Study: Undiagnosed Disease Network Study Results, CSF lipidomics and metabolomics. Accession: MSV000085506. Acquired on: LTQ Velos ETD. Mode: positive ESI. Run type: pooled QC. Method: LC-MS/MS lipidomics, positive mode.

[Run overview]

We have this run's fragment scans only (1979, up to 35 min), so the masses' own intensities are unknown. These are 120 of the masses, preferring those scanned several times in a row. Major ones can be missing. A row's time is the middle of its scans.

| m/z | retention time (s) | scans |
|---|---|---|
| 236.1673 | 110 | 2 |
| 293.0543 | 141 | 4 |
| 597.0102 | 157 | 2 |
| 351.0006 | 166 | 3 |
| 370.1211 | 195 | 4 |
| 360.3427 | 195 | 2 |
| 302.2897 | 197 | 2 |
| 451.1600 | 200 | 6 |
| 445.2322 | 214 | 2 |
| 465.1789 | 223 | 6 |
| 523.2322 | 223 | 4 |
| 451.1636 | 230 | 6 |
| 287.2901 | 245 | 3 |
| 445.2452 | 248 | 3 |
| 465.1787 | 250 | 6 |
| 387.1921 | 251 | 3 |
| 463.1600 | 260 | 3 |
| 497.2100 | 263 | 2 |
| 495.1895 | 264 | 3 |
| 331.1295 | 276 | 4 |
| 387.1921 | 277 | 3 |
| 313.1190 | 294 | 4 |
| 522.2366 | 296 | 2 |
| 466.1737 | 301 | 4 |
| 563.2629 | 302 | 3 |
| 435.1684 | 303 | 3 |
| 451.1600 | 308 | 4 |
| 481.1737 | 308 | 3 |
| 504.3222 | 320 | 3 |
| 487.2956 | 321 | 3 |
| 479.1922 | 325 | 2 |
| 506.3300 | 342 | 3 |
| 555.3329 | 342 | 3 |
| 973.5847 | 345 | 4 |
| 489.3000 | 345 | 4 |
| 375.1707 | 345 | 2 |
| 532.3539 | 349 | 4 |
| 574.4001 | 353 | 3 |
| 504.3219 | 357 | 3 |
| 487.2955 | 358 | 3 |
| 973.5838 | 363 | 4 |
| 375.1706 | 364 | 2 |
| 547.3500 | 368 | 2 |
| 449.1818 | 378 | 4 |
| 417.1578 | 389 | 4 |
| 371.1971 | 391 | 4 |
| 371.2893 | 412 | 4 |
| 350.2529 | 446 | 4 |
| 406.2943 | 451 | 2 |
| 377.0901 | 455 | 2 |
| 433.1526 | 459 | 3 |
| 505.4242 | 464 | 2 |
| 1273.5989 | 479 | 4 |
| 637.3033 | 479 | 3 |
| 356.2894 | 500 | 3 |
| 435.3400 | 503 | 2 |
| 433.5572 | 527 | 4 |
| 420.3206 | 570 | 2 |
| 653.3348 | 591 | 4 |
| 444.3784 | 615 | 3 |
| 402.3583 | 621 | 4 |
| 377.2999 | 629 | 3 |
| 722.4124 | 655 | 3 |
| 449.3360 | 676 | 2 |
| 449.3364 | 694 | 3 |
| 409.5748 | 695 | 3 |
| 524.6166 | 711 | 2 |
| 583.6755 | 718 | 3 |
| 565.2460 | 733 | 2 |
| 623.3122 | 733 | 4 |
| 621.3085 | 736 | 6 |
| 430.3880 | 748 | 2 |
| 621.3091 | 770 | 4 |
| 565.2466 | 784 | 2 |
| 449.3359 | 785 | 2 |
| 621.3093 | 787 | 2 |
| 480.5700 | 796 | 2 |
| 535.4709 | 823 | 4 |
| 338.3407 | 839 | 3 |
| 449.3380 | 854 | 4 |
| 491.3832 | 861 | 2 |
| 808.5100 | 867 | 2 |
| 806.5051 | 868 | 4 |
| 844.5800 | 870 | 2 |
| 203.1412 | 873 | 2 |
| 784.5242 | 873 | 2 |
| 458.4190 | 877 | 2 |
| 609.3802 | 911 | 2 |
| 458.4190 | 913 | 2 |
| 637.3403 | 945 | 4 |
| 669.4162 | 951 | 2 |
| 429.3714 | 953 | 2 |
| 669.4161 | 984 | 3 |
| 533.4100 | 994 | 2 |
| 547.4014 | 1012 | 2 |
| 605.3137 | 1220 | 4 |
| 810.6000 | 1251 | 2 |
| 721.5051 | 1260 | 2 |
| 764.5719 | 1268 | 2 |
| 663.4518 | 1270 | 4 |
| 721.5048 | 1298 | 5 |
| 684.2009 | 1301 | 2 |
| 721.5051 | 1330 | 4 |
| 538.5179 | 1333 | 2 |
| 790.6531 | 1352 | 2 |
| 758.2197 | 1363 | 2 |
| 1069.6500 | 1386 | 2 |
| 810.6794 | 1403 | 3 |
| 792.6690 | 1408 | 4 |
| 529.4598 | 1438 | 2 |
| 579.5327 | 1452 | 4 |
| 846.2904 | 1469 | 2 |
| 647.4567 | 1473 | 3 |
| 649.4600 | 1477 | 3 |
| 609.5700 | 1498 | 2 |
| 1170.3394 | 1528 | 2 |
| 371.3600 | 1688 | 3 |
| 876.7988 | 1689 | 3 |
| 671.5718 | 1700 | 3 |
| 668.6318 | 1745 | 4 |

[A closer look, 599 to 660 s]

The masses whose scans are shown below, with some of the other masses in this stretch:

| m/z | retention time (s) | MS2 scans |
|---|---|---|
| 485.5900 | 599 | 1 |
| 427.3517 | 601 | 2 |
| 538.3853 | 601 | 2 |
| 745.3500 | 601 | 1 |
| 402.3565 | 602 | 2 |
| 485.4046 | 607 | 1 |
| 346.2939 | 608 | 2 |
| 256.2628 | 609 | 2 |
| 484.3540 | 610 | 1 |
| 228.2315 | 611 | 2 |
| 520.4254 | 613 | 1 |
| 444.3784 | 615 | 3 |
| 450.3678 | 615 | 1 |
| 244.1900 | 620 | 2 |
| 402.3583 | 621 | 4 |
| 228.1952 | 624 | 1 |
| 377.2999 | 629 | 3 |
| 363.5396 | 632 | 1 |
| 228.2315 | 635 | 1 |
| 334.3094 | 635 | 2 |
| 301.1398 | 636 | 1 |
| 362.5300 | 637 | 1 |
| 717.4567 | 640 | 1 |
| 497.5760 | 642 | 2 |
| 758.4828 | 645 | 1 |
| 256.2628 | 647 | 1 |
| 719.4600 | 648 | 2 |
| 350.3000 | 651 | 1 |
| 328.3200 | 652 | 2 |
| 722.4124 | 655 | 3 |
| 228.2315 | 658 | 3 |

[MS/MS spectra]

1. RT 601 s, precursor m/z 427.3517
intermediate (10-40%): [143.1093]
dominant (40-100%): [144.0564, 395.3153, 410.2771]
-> Composition C24H47N2O4+; not identified further. A better scan would help confirm this.

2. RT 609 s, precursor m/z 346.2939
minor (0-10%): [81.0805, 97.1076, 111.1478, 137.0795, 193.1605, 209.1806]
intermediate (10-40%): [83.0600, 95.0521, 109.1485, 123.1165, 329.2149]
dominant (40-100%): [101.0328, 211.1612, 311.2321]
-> Best ion formula, uncertain: C19H40NO4+. A better scan would help confirm this. Some main peaks are unassigned, so the spectrum may be mixed.

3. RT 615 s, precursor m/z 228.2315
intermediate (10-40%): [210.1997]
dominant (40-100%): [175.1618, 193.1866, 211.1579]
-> Best ion formula, uncertain: C14H30NO+. A better scan would help confirm this. Some main peaks are unassigned, so the spectrum may be mixed.

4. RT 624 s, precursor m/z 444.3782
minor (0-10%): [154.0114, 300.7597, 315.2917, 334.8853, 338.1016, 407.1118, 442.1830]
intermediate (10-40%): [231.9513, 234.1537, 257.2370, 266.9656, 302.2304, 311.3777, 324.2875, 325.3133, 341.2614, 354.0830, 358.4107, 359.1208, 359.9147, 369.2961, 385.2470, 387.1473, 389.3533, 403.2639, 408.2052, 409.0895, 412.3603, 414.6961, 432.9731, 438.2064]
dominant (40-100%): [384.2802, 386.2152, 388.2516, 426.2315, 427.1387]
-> Reads as siloxane background ion. A better scan would help confirm this.

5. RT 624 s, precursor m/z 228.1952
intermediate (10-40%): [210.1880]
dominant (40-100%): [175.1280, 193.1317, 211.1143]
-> Best ion formula, uncertain: C13H26NO2+. A better scan would help confirm this. Some main peaks are unassigned, so the spectrum may be mixed.

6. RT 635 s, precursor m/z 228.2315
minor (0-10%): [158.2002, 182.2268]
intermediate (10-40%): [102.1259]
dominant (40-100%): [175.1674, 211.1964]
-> Best ion formula, uncertain: C14H30NO+. A better scan would help confirm this. Some main peaks are unassigned, so the spectrum may be mixed.

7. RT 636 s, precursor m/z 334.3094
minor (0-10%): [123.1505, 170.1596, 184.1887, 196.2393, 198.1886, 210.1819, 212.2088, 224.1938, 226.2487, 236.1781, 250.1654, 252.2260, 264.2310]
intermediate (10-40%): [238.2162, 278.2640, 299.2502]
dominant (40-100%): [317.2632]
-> Best ion formula, uncertain: C22H40NO+. Some main peaks are unassigned, so the spectrum may be mixed.

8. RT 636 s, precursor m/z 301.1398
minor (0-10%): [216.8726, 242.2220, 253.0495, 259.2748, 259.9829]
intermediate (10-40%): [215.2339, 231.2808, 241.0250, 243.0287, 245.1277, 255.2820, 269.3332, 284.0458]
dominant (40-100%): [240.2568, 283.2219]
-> Composition C16H22NaO4+; not identified further. Another ion of the same compound would help confirm this.

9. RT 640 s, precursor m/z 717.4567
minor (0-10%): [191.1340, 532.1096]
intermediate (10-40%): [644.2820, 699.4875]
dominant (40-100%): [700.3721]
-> Best ion formula, uncertain: C42H61N4O6+. A better scan would help confirm this. Some main peaks are unassigned, so the spectrum may be mixed.

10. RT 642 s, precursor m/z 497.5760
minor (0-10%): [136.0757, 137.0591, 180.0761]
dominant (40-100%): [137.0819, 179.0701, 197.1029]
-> Low-mass fragments fit 137.0819 C6H9N4+, 136.0757 C8H10NO+.

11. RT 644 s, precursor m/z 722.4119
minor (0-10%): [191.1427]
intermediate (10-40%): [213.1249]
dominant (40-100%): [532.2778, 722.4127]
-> Assigned product ions: 213.1249 C13H18NaO+, 191.1427 C13H19O+. Tentatively Antioxidant TH-1790, Cc1cc(C(C)(C)C)c(O)c(C)c1Cn1c(=O)n(Cc2c(C)cc(C(C)(C)C)c(O)c2C)c(=O)n(Cc2c(C)cc(C(C)(C)C)c(O)c2C)c1=O (C42H57N3O6, [M+Na]+).
Ranked candidates for C42H57N3O6 [M+Na]+:
  Antioxidant TH-1790, Cc1cc(C(C)(C)C)c(O)c(C)c1Cn1c(=O)n(Cc2c(C)cc(C(C)(C)C)c(O)c2C)c(=O)n(Cc2c(C)cc(C(C)(C)C)c(O)c2C)c1=O, p=57%
  CCc1cc(Cn2c(=O)n(Cc3cc(CC)c(O)c(C(C)(C)C)c3)c(=O)n(Cc3cc(CC)c(O)c(C(C)(C)C)c3)c2=O)cc(C(C)(C)C)c1O, p=4%
  CC(C)c1cc(Cn2c(=O)n(Cc3cc(C(C)C)c(O)c(C(C)C)c3)c(=O)n(Cc3cc(C(C)C)c(O)c(C(C)C)c3)c2=O)cc(C(C)C)c1O, p=4%
  other, p=35%

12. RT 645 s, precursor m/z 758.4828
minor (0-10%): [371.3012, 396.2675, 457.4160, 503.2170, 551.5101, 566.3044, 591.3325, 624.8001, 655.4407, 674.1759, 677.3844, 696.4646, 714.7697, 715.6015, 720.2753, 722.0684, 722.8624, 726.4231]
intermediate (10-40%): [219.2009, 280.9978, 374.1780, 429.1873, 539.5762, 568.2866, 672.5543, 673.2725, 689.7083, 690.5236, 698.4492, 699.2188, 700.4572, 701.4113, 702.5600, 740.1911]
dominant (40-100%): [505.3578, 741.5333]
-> Best ion formula, uncertain: C44H64N5O6+. Another ion of the same compound would help confirm this.

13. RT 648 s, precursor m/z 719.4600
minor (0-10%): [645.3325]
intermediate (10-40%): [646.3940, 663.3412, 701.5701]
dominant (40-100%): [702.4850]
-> Best ion formula, uncertain: C41H68O8P+. Another ion of the same compound would help confirm this. Some main peaks are unassigned, so the spectrum may be mixed.

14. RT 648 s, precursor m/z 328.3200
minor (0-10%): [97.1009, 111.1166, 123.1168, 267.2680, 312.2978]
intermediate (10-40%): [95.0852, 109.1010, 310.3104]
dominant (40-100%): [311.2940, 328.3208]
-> Mass differences fit NH3 to 311.2940, H2O to 310.3104. Assigned ions: 311.2940 C20H39O2+, 310.3104 C20H40NO+, 123.1168 C9H15+, 109.1010 C8H13+, 97.1009 C7H13+, 95.0852 C7H11+. [M+H]+ of C20H41NO2; probably NAE 18:0, CCCCCCCCCCCCCCCCCC(=O)NCCO or a near isomer. Class: Organonitrogen compounds.

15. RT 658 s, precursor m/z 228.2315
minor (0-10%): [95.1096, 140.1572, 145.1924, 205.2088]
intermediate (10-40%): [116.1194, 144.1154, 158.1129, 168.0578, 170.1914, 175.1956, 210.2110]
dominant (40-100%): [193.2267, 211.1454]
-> Best ion formula, uncertain: C14H30NO+. Some main peaks are unassigned, so the spectrum may be mixed.

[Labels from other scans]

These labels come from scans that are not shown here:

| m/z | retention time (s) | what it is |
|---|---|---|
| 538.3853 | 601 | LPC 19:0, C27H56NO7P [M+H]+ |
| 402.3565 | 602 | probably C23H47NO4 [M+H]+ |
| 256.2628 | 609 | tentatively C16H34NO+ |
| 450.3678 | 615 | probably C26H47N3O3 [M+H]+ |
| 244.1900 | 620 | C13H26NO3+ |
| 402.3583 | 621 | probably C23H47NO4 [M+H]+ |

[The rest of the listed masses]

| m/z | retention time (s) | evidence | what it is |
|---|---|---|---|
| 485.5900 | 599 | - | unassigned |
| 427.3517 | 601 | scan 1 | probably C24H47N2O4+ |
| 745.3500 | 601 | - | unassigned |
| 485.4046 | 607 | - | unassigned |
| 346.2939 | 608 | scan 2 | tentatively C19H40NO4+ (the spectrum may be mixed) |
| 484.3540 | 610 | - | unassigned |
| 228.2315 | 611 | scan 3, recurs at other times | tentatively C14H30NO+ (the spectrum may be mixed) (perhaps background, or a peak's tail) |
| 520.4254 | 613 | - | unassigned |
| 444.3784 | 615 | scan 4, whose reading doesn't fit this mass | unassigned |
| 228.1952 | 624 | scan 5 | tentatively C13H26NO2+ (the spectrum may be mixed) |
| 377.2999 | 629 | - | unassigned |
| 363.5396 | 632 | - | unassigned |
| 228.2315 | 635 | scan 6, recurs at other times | tentatively C14H30NO+ (the spectrum may be mixed) (perhaps background, or a peak's tail) |
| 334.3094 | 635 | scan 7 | tentatively C22H40NO+ (the spectrum may be mixed) |
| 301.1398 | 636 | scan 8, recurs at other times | probably C16H22NaO4+ (perhaps background, or a peak's tail) |
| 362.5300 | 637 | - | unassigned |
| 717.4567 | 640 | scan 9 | tentatively C42H61N4O6+ (the spectrum may be mixed) |
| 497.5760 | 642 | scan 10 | unassigned |
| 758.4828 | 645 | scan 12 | tentatively C44H64N5O6+ |
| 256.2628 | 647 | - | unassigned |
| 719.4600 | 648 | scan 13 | tentatively C41H68O8P+ (the spectrum may be mixed) |
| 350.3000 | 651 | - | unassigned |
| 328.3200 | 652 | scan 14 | likely NAE 18:0 or an isomer, C20H41NO2 [M+H]+ |
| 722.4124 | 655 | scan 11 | tentatively Antioxidant TH-1790, C42H57N3O6 [M+Na]+, usually a lab contaminant |
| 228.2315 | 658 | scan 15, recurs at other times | tentatively C14H30NO+ (the spectrum may be mixed) (perhaps background, or a peak's tail) |